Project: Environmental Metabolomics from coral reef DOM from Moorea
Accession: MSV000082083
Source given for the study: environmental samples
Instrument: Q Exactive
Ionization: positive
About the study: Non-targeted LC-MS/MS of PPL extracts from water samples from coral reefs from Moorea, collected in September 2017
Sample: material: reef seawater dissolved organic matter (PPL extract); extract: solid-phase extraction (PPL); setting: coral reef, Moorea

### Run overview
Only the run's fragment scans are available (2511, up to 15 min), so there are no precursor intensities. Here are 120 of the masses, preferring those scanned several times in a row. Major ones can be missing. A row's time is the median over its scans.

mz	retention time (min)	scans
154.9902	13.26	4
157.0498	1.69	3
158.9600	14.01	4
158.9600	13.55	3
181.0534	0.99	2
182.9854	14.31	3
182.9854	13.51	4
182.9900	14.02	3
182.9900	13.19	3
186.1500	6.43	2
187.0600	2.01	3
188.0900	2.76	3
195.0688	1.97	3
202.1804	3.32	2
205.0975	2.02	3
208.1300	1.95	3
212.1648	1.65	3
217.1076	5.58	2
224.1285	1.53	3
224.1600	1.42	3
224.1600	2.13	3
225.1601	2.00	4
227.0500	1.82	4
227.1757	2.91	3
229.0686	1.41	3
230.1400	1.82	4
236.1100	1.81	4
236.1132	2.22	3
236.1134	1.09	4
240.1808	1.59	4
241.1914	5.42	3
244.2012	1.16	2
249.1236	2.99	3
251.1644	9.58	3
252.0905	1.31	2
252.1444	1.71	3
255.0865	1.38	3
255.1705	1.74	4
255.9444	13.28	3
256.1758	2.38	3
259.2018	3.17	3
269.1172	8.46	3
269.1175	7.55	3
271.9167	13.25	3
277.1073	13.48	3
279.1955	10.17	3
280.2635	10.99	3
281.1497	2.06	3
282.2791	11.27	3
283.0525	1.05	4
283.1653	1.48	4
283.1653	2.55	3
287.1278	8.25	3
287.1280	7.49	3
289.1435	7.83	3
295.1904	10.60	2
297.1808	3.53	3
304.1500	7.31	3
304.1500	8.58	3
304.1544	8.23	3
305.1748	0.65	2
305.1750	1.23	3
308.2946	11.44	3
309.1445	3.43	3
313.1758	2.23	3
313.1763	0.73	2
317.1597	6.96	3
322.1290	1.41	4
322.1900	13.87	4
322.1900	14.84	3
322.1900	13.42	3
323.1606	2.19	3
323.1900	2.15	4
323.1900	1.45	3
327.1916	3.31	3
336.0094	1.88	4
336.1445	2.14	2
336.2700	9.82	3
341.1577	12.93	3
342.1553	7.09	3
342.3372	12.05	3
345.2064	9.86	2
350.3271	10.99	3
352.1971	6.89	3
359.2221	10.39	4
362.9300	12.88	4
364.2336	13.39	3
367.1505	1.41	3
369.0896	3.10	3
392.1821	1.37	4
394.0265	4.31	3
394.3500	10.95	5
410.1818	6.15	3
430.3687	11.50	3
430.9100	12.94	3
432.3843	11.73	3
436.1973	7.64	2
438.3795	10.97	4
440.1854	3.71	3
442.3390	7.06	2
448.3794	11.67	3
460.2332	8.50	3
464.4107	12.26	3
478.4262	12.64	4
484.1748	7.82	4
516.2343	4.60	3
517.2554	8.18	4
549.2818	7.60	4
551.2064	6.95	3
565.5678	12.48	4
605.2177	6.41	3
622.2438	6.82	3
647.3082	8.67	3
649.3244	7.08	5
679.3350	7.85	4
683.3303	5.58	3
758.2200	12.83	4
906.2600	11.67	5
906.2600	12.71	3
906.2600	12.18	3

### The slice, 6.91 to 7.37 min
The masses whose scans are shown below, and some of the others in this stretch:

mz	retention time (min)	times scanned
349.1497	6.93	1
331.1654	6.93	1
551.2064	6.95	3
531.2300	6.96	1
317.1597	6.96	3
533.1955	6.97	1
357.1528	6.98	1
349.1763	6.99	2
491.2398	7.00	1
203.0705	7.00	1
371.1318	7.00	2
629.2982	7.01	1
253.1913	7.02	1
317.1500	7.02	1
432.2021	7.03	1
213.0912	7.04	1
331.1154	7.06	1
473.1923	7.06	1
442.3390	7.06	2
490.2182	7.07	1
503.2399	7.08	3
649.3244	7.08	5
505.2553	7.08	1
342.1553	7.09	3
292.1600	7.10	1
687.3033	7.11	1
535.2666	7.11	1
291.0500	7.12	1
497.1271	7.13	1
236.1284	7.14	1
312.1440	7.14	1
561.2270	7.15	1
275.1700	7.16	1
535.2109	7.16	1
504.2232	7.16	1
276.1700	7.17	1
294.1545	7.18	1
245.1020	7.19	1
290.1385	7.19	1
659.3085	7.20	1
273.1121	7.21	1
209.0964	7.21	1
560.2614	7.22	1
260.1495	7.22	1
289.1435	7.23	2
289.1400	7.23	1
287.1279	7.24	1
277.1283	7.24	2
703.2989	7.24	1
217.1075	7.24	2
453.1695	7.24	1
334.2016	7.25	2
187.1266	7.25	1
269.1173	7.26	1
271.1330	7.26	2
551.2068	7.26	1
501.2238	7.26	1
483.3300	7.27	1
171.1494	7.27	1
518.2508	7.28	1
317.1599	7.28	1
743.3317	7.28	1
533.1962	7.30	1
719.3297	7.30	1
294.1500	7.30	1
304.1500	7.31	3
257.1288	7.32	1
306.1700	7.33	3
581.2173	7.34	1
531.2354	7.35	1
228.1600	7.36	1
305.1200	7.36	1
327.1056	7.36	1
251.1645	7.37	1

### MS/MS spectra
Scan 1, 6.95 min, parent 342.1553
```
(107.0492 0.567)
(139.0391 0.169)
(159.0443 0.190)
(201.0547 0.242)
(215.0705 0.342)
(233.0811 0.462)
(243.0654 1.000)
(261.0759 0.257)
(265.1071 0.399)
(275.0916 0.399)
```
Ion C16H24NO7+, likely [M+NH4]+ of C16H20O7; structure open.
Candidates for C16H20O7 [M+NH4]+, with the chance of each:
  19% COC(=O)C(Cc1ccc(O)cc1)CC(C(=O)OC)C(=O)OC (in silico)
  81% not listed
Peak assignments:
  275.0916 C15H15O5+
  265.1071 C14H17O5+ loss of C2H7NO2
  261.0759 C14H13O5+
  243.0654 C14H11O4+
  233.0811 C13H13O4+
  215.0705 C13H11O3+
  159.0443 C10H7O2+
  139.0391 C7H7O3+
  107.0492 C7H7O+

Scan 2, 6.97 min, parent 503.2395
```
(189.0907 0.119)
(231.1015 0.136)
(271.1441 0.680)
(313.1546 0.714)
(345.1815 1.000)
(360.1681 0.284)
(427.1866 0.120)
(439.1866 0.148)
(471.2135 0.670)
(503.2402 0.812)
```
Formula candidates: C26H35N2O8+, score 0.84. Under C26H35N2O8+: assigned product ions: 471.2135 C25H31N2O7+, 439.1866 C24H27N2O6+, 427.1866 C23H27N2O6+, 345.1815 C19H25N2O4+, 313.1546 C18H21N2O3+, 271.1441 C16H19N2O2+, 231.1015 C14H15O3+, 189.0907 C12H13O2+. Losses from the precursor: CH4O to 471.2135.

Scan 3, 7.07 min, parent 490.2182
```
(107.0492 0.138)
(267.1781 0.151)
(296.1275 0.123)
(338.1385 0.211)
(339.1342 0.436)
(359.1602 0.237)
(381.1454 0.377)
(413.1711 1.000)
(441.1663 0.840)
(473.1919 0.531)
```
Ion formula C24H32N3O8+; adduct and structure open.
Peak assignments:
  473.1919 C24H29N2O8+ loss of NH3
  441.1663 C23H25N2O7+
  413.1711 C22H25N2O6+ loss of C2H7NO2
  381.1454 C21H21N2O5+
  359.1602 C19H23N2O5+
  339.1342 C19H19N2O4+
  338.1385 C20H20NO4+
  296.1275 C18H18NO3+
  107.0492 C7H7O+

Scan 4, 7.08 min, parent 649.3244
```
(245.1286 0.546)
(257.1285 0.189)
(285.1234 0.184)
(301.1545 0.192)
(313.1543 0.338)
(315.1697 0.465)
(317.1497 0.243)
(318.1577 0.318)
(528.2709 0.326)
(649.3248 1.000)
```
Ion C35H45N4O8+, likely [M+H]+ of C35H44N4O8; structure open.
Peak assignments:
  649.3248 C35H45N4O8+ precursor
  528.2709 C28H38N3O7+
  318.1577 C17H22N2O4+•
  317.1497 C17H21N2O4+
  315.1697 C18H23N2O3+
  313.1543 C18H21N2O3+
  301.1545 C17H21N2O3+
  285.1234 C16H17N2O3+
  257.1285 C15H17N2O2+
  245.1286 C14H17N2O2+

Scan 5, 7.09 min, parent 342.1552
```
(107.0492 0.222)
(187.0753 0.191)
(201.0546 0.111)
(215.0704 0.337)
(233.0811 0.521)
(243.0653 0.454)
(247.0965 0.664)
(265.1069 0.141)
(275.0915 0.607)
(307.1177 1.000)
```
Ion C16H24NO7+, likely [M+NH4]+ of C16H20O7; structure open.
Peak assignments:
  307.1177 C16H19O6+ loss of H2O + NH3
  275.0915 C15H15O5+
  265.1069 C14H17O5+ loss of C2H7NO2
  247.0965 C14H15O4+
  243.0653 C14H11O4+
  233.0811 C13H13O4+
  215.0704 C13H11O3+
  187.0753 C12H11O2+
  107.0492 C7H7O+

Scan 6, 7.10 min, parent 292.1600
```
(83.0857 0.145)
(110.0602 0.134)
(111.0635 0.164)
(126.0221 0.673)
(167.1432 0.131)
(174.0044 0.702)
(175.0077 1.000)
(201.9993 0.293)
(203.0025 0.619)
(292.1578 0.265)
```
Low-mass fragments fit 83.0857 C6H11+.

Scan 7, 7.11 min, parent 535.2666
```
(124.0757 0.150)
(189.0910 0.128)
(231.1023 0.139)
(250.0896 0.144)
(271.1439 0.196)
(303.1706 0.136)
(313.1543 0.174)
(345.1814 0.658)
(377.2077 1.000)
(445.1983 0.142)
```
Low-mass fragments fit 124.0757 C7H10NO+.

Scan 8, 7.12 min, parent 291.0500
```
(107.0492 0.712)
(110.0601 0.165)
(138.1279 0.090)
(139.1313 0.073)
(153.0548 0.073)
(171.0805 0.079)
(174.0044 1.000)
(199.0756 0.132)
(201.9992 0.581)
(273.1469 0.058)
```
Low-mass fragments fit 153.0548 C8H9O3+, 110.0601 C6H8NO+, 107.0492 C7H7O+.

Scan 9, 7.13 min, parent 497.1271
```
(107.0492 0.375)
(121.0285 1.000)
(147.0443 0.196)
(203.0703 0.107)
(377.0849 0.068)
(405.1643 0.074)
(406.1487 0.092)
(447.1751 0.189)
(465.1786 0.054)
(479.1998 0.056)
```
Formula candidates: C15H30O16P+, score 0.48; C20H26NaO13+, score 0.42. Low-mass fragments fit 107.0492 C7H7O+.

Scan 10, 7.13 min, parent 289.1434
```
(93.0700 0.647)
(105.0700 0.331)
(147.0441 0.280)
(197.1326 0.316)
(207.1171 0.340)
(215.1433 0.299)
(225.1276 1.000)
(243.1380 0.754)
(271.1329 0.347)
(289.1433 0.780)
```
Ion formula C17H21O4+; adduct and structure open.
Peak assignments:
  289.1433 C17H21O4+ precursor
  271.1329 C17H19O3+ loss of H2O
  243.1380 C16H19O2+ loss of CH2O2
  225.1276 C16H17O+ loss of CH2O2 + H2O
  215.1433 C15H19O+ loss of C2H2O3
  207.1171 C16H15+
  197.1326 C15H17+ loss of C2H4O4
  147.0441 C9H7O2+
  105.0700 C8H9+
  93.0700 C7H9+

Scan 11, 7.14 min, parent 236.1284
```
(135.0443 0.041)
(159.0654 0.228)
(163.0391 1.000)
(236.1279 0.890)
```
Ion formula C13H18NO3+; adduct and structure open.
Peak assignments:
  236.1279 C13H18NO3+ precursor
  163.0391 C9H7O3+ loss of C4H11N
  135.0443 C8H7O2+

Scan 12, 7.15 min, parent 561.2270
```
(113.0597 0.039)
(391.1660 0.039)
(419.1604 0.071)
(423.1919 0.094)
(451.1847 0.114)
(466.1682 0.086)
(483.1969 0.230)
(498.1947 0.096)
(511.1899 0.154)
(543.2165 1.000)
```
Formula candidates: C28H37N2O8S+, score 0.59. The first would be C28H36N2O8S as [M+H]+. Under C28H37N2O8S+: fragment formulas: 543.2165 C28H35N2O7S+, 511.1899 C27H31N2O6S+, 498.1947 C27H32NO6S+, 483.1969 C26H31N2O5S+, 466.1682 C26H28NO5S+, 423.1919 C24H27N2O5+. Losses from the precursor: H2O to 543.2165.

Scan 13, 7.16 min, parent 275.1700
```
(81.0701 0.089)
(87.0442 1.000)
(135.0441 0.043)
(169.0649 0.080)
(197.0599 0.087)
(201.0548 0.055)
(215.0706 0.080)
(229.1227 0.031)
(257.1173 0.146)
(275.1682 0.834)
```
Not annotated.

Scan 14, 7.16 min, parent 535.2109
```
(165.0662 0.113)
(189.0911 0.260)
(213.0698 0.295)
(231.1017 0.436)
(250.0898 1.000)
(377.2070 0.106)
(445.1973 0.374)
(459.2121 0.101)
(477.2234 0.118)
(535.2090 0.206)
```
Best ion formula, uncertain: C26H35N2O8S+.
Peak assignments:
  535.2090 C26H35N2O8S+ precursor
  477.2234 C24H33N2O8+ loss of C2H2S
  459.2121 C24H31N2O7+ loss of C2H4OS
  445.1973 C23H29N2O7+ loss of C3H6OS
  377.2070 C20H29N2O5+
  250.0898 C13H16NO2S+
  231.1017 C14H15O3+
  189.0911 C12H13O2+
  165.0662 C8H9N2O2+

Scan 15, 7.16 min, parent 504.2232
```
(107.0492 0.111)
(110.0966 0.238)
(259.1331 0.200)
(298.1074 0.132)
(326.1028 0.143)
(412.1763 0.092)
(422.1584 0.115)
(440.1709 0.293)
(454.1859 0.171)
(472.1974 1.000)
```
Ion C26H34NO9+, likely [M+H]+ of C26H33NO9; structure open.
Peak assignments:
  472.1974 C25H30NO8+ loss of CH4O
  454.1859 C25H28NO7+
  440.1709 C24H26NO7+
  422.1584 C21H26O9+•
  412.1763 C23H26NO6+ loss of C3H8O3
  326.1028 C18H16NO5+
  298.1074 C17H16NO4+
  259.1331 C16H19O3+
  110.0966 C7H12N+
  107.0492 C7H7O+

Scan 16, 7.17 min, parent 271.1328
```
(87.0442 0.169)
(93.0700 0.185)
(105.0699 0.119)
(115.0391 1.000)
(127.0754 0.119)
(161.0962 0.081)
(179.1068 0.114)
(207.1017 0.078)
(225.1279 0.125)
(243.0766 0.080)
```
Ion formula C17H19O3+; adduct and structure open.
Peak assignments:
  225.1279 C16H17O+ loss of CH2O2
  207.1017 C12H15O3+ loss of C5H4
  179.1068 C11H15O2+ loss of C6H4O
  161.0962 C11H13O+
  127.0754 C7H11O2+
  115.0391 C5H7O3+
  105.0699 C8H9+
  93.0700 C7H9+
  87.0442 C4H7O2+

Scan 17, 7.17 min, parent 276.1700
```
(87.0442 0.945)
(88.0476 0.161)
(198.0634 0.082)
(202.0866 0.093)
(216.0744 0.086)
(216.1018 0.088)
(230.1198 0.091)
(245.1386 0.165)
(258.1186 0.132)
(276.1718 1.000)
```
Low-mass fragments fit 87.0442 C4H7O2+.

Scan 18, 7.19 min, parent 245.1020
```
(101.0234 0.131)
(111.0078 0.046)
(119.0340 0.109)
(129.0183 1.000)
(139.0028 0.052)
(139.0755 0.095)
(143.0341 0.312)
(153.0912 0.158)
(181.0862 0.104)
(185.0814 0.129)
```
Ion formula C11H17O6+; adduct and structure open.
Peak assignments:
  185.0814 C9H13O4+ loss of C2H4O2
  181.0862 C10H13O3+ loss of CH2O2 + H2O
  153.0912 C9H13O2+ loss of C2H4O4
  143.0341 C6H7O4+
  139.0755 C8H11O2+
  129.0183 C5H5O4+
  119.0340 C4H7O4+
  111.0078 C5H3O3+
  101.0234 C4H5O3+

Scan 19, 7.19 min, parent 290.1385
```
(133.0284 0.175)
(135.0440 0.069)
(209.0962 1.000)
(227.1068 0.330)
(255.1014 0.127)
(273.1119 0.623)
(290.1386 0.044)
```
Ion C16H20NO4+, likely [M+NH4]+ of C16H16O4; structure open.
Peak assignments:
  290.1386 C16H20NO4+ precursor
  273.1119 C16H17O4+ loss of NH3
  255.1014 C16H15O3+ loss of H2O + NH3
  227.1068 C15H15O2+ loss of CH5NO2
  209.0962 C15H13O+
  135.0440 C8H7O2+
  133.0284 C8H5O2+

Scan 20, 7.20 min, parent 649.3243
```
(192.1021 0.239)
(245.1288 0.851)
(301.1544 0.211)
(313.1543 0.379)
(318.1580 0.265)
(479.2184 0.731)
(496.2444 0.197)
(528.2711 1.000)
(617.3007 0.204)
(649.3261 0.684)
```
Ion C35H45N4O8+, likely [M+H]+ of C35H44N4O8; structure open. Class: Tetrapyrroles and derivatives.
Peak assignments:
  649.3261 C35H45N4O8+ precursor
  528.2711 C28H38N3O7+
  496.2444 C27H34N3O6+
  479.2184 C27H31N2O6+
  318.1580 C17H22N2O4+•
  313.1543 C18H21N2O3+
  301.1544 C17H21N2O3+
  245.1288 C14H17N2O2+
  192.1021 C11H14NO2+

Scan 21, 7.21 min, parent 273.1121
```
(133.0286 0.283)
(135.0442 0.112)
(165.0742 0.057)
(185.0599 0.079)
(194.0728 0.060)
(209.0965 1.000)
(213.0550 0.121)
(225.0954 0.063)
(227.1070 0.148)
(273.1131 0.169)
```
Elutes with scan 19, and together they fit one molecule, C16H16O4, as [M+NH4]+ there and [M+H]+ here. So this ion is probably C16H17O4+.
Peak assignments:
  273.1131 C16H17O4+ precursor
  227.1070 C15H15O2+ loss of CH2O2
  213.0550 C13H9O3+ loss of C3H8O
  209.0965 C15H13O+ loss of CH2O2 + H2O
  185.0599 C12H9O2+ loss of C4H8O2
  135.0442 C8H7O2+
  133.0286 C8H5O2+

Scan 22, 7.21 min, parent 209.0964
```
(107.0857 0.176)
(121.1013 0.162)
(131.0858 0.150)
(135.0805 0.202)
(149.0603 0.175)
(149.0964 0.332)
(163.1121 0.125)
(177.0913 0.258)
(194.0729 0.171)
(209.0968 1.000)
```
Best ion formula, uncertain: C15H13O+.

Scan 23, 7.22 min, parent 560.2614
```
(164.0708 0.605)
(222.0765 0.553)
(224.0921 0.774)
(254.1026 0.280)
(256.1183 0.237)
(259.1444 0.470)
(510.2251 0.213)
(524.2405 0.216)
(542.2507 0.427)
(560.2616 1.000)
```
Formula candidates: C28H38N3O9+, score 0.48; C29H42N3O4S2+, score 0.16. Losses from the precursor: H2O to 542.2507, 2 H2O to 524.2405.

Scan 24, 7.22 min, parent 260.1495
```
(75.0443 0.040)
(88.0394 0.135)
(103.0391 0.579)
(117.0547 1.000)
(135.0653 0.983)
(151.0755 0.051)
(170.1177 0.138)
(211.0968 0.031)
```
Ion formula C12H22NO5+; adduct and structure open.
Peak assignments:
  170.1177 C9H16NO2+ loss of C3H6O3
  151.0755 C9H11O2+
  135.0653 C5H11O4+
  117.0547 C5H9O3+
  103.0391 C4H7O3+
  88.0394 C3H6NO2+

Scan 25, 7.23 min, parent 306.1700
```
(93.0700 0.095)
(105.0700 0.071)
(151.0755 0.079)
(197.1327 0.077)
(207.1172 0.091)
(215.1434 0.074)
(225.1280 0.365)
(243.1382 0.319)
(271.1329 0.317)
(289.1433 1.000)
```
Level 3: related to the [M+NH4]+ ion of 11a-Hydroxy-4,4,9-trimethyl-9-vinyl-1,2,3,4,9,10,11,11a-octahydrodibenzo[c,e]oxepine-5,7-dione, C=CC1(C)C=C2C(=O)OC(=O)C3=C(CCCC3(C)C)C2(O)CC1, with -C2H4 (-28.0313 Da). 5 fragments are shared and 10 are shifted. Likely C17H20O4, observed as [M+NH4]+. Treat the relationship as a lead only.
Peak assignments:
  289.1433 C17H21O4+ loss of NH3
  271.1329 C17H19O3+ loss of H2O + NH3
  243.1382 C16H19O2+ loss of CH5NO2
  225.1280 C16H17O+
  207.1172 C16H15+
  197.1327 C15H17+
  105.0700 C8H9+
  93.0700 C7H9+

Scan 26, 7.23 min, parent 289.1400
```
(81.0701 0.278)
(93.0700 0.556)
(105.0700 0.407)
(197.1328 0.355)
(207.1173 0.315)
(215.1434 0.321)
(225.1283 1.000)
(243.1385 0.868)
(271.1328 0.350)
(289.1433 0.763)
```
Low-mass fragments fit 105.0700 C8H9+, 93.0700 C7H9+, 81.0701 C6H9+.

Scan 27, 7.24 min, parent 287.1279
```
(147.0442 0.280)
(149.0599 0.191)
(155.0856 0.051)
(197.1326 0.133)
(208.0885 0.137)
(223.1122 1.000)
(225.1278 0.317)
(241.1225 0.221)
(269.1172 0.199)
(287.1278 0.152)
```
Ion formula C17H19O4+; adduct and structure open.
Peak assignments:
  287.1278 C17H19O4+ precursor
  269.1172 C17H17O3+ loss of H2O
  241.1225 C16H17O2+ loss of CH2O2
  225.1278 C16H17O+ loss of CH2O3
  223.1122 C16H15O+ loss of CH2O2 + H2O
  208.0885 C15H12O+•
  197.1326 C15H17+ loss of C2H2O4
  155.0856 C12H11+
  149.0599 C9H9O2+
  147.0442 C9H7O2+

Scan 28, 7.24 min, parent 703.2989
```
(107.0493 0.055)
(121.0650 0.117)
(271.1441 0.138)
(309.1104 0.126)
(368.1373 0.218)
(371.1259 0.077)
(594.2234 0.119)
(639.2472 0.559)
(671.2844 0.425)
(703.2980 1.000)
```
Low-mass fragments fit 121.0650 C8H9O+, 107.0493 C7H7O+.

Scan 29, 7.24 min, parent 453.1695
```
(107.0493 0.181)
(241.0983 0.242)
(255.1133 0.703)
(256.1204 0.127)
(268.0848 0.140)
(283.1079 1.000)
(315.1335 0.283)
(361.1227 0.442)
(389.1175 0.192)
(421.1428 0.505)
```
Formula candidates: C21H29N2O7S+, score 0.35. Losses from the precursor: CH4O to 421.1428. Low-mass fragments fit 107.0493 C7H7O+.

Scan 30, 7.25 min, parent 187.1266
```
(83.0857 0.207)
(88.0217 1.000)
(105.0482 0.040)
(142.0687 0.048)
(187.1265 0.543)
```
Likely 3-cyclohexyl-1,1-dimethylthiourea, CN(C)C(=S)NC1CCCCC1 (C9H18N2S, [M+H]+).
Candidates for C9H18N2S [M+H]+, with the chance of each:
  75% 3-cyclohexyl-1,1-dimethylthiourea, CN(C)C(=S)NC1CCCCC1
  25% not listed
Peak assignments:
  187.1265 C9H19N2S+ precursor
  142.0687 C7H12NS+ loss of C2H7N
  88.0217 C3H6NS+ loss of C6H13N
  83.0857 C6H11+ (piece *C1CCCCC1)

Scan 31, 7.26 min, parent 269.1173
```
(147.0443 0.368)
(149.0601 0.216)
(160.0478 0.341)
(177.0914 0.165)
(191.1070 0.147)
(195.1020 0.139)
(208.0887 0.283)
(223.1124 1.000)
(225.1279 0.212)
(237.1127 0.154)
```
Ion formula C17H17O3+; adduct and structure open.
Peak assignments:
  225.1279 C16H17O+ loss of CO2
  223.1124 C16H15O+ loss of CH2O2
  208.0887 C15H12O+•
  177.0914 C11H13O2+ loss of C6H4O
  149.0601 C9H9O2+
  147.0443 C9H7O2+

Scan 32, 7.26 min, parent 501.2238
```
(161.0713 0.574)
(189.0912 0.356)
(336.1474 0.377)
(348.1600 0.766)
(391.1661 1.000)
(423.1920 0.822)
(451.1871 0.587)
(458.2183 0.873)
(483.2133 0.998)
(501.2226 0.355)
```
Ion formula C26H33N2O8+; adduct and structure open.
Peak assignments:
  501.2226 C26H33N2O8+ precursor
  483.2133 C26H31N2O7+ loss of H2O
  458.2183 C25H32NO7+ loss of HNCO
  451.1871 C25H27N2O6+
  423.1920 C24H27N2O5+ loss of C2H6O3
  391.1661 C23H23N2O4+
  348.1600 C22H22NO3+
  336.1474 C20H20N2O3+•
  189.0912 C12H13O2+
  161.0713 C9H9N2O+

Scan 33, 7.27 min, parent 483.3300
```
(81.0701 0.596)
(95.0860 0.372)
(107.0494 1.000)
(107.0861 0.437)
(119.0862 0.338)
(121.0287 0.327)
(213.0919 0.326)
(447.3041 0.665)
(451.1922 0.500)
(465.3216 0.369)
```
Best ion formula, uncertain: C27H47O7+.
Peak assignments:
  465.3216 C27H45O6+ loss of H2O
  213.0919 C14H13O2+
  121.0287 C7H5O2+
  119.0862 C9H11+
  107.0861 C8H11+
  107.0494 C7H7O+
  95.0860 C7H11+
  81.0701 C6H9+

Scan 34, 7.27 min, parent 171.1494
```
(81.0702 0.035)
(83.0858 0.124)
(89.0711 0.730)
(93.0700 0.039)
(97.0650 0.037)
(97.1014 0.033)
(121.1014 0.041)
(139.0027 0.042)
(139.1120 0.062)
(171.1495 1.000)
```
Ion C9H19N2O+, likely [M+H]+ of C9H18N2O; structure open.
Candidates for C9H18N2O [M+H]+, with the chance of each:
  14% 3-Cyclohexyl-1,1-dimethylurea, CN(C)C(=O)NC1CCCCC1
  5% 1-Cyclohexyl-3-ethylurea, CCNC(=O)NC1CCCCC1
  81% not listed
Peak assignments:
  171.1495 C9H19N2O+ precursor
  97.1014 C7H13+ loss of C2H6N2O
  97.0650 C6H9O+ loss of C3H10N2
  93.0700 C7H9+
  89.0711 C3H9N2O+ loss of C6H10
  83.0858 C6H11+ loss of C3H8N2O
  81.0702 C6H9+ loss of C3H10N2O

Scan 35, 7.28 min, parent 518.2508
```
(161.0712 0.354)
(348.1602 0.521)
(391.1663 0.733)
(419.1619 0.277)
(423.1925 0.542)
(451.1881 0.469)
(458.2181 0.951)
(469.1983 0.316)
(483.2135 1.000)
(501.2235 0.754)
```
Ion C26H36N3O8+, likely [M+NH4]+ of C26H32N2O8; structure open.
Peak assignments:
  501.2235 C26H33N2O8+ loss of NH3
  483.2135 C26H31N2O7+ loss of H2O + NH3
  469.1983 C25H29N2O7+
  458.2181 C25H32NO7+ loss of CH4N2O
  451.1881 C25H27N2O6+
  423.1925 C24H27N2O5+
  419.1619 C24H23N2O5+
  391.1663 C23H23N2O4+
  161.0712 C9H9N2O+

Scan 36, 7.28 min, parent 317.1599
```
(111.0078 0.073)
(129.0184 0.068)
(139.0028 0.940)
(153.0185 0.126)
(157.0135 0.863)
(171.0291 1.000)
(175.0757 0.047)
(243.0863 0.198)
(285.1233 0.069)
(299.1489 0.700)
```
Ion formula C15H25O7+; adduct and structure open.
Peak assignments:
  299.1489 C15H23O6+ loss of H2O
  243.0863 C11H15O6+ loss of C4H10O
  171.0291 C7H7O5+
  157.0135 C6H5O5+
  153.0185 C7H5O4+
  129.0184 C5H5O4+
  111.0078 C5H3O3+

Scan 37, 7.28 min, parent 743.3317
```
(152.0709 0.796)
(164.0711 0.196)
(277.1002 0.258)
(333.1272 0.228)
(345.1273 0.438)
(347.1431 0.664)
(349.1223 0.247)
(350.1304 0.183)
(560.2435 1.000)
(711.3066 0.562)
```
Losses from the precursor: CH4O to 711.3066. Low-mass fragments fit 152.0709 C8H10NO2+.

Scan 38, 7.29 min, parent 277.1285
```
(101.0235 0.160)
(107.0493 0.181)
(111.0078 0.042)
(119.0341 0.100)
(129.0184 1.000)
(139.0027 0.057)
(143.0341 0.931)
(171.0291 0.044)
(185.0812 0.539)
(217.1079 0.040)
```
Tentatively CCCCOC(=O)CC(O)(CC(=O)OC)C(=O)OC (C12H20O7, [M+H]+).
Candidates for C12H20O7 [M+H]+, with the chance of each:
  50% CCCCOC(=O)CC(O)(CC(=O)OC)C(=O)OC
  50% not listed
Peak assignments:
  217.1079 C10H17O5+ loss of C2H4O2
  185.0812 C9H13O4+ loss of C3H8O3
  143.0341 C6H7O4+
  129.0184 C5H5O4+
  119.0341 C4H7O4+
  111.0078 C5H3O3+
  107.0493 C7H7O+
  101.0235 C4H5O3+

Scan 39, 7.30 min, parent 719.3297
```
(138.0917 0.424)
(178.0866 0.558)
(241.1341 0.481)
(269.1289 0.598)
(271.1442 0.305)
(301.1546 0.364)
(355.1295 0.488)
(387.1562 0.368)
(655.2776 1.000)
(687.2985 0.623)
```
Low-mass fragments fit 138.0917 C8H12NO+.

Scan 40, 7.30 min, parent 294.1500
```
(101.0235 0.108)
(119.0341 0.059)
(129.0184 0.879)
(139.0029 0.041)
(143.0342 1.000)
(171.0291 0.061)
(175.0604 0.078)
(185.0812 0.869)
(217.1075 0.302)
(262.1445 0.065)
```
Low-mass fragments fit 119.0341 C4H7O4+, 101.0235 C4H5O3+.

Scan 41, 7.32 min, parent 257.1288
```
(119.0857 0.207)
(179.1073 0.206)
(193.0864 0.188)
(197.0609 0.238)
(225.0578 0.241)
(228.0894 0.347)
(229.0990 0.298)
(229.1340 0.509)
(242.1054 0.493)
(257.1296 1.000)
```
Ion formula C15H17N2O2+; adduct and structure open.
Peak assignments:
  257.1296 C15H17N2O2+ precursor
  242.1054 C14H14N2O2+•
  229.1340 C14H17N2O+ loss of CO
  228.0894 C13H12N2O2+•
  197.0609 C13H9O2+ loss of C2H8N2
  179.1073 C11H15O2+ loss of C4H2N2
  119.0857 C9H11+

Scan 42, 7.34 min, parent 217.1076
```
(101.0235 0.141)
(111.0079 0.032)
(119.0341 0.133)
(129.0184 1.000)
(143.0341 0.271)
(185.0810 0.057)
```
Ion C10H17O5+, likely [M+H]+ of C10H16O5; structure open.
Peak assignments:
  185.0810 C9H13O4+ loss of CH4O
  143.0341 C6H7O4+ loss of C4H10O
  129.0184 C5H5O4+ loss of C5H12O
  119.0341 C4H7O4+ loss of C6H10O
  101.0235 C4H5O3+

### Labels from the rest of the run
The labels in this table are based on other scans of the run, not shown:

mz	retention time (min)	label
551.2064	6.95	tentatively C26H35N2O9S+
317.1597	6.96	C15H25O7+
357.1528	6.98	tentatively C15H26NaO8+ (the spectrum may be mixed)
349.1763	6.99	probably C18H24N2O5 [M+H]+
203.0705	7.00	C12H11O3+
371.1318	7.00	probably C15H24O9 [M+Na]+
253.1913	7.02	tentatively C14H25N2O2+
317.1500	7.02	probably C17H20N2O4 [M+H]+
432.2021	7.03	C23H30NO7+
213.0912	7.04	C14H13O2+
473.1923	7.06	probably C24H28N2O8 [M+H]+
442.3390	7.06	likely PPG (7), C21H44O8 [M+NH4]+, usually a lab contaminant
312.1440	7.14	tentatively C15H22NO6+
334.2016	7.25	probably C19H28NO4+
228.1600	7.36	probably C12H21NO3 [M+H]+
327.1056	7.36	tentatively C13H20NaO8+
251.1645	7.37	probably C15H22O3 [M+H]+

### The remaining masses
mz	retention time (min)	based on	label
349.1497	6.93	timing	probably [M+H]+ of the molecule that gives 371.1318 (C15H24O9)
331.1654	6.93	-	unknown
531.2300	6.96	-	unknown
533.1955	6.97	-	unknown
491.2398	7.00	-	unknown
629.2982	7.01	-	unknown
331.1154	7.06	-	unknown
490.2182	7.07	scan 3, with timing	probably [M+NH4]+ of the molecule that gives 473.1923 (C24H28N2O8)
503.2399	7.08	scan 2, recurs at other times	unknown (perhaps background, or a peak's tail)
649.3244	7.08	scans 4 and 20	probably C35H44N4O8 [M+H]+
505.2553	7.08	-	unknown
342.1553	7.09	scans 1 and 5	probably C16H20O7 [M+NH4]+
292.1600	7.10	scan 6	unknown
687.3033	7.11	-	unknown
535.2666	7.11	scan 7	unknown
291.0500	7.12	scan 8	unknown
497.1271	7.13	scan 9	unknown
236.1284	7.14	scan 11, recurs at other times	C13H18NO3+ (perhaps background, or a peak's tail)
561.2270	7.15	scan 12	unknown
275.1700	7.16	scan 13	unknown
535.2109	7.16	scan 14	tentatively C26H35N2O8S+
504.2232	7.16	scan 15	probably C26H33NO9 [M+H]+
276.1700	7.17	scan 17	unknown
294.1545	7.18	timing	probably [M+NH4]+ of the molecule that gives 277.1283 (tentatively CCCCOC(=O)CC(O)(CC(=O)OC)C(=O)OC), usually a lab contaminant
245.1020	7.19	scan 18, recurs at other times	C11H17O6+ (perhaps background, or a peak's tail)
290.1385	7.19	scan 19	probably C16H16O4 [M+NH4]+
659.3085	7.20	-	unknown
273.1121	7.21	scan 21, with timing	probably [M+H]+ of the molecule that gives 290.1385 (C16H16O4)
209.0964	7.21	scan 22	tentatively C15H13O+
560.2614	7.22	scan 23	unknown
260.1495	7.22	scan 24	C12H22NO5+
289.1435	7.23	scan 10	C17H21O4+
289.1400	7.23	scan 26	unknown
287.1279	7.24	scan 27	C17H19O4+
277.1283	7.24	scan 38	tentatively CCCCOC(=O)CC(O)(CC(=O)OC)C(=O)OC, C12H20O7 [M+H]+, usually a lab contaminant
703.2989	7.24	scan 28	unknown
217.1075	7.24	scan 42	probably C10H16O5 [M+H]+
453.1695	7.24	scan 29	unknown
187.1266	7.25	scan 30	likely 3-cyclohexyl-1,1-dimethylthiourea, C9H18N2S [M+H]+
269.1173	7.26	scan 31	C17H17O3+
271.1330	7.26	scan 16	C17H19O3+
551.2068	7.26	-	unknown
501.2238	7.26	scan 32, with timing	probably [M+H]+ of the molecule that gives 518.2508 (C26H32N2O8)
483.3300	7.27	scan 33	tentatively C27H47O7+
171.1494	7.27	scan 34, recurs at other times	probably C9H18N2O [M+H]+ (perhaps background, or a peak's tail)
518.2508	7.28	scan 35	probably C26H32N2O8 [M+NH4]+
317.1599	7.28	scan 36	C15H25O7+
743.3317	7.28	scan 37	unknown
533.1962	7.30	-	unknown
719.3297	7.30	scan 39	unknown
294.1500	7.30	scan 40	unknown
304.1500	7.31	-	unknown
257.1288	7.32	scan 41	C15H17N2O2+
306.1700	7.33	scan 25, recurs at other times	probably C17H20O4 [M+NH4]+ (perhaps background, or a peak's tail)
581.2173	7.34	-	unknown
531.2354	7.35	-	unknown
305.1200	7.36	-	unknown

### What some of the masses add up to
- At 7.00 min, 2 masses probably come from one molecule, C15H24O9: 371.1318 [M+Na]+ and 349.1497 [M+H]+.
- At 7.06 min, 2 masses probably come from one molecule, C24H28N2O8: 473.1923 [M+H]+ and 490.2182 [M+NH4]+.
- At 7.19 min, 2 masses probably come from one molecule, C16H16O4: 290.1385 [M+NH4]+ and 273.1121 [M+H]+.
- At 7.24 min, 2 masses probably come from one molecule, tentatively CCCCOC(=O)CC(O)(CC(=O)OC)C(=O)OC (C12H20O7), usually a lab contaminant: 277.1283 [M+H]+ and 294.1545 [M+NH4]+.
- At 7.28 min, 2 masses probably come from one molecule, C26H32N2O8: 518.2508 [M+NH4]+ and 501.2238 [M+H]+.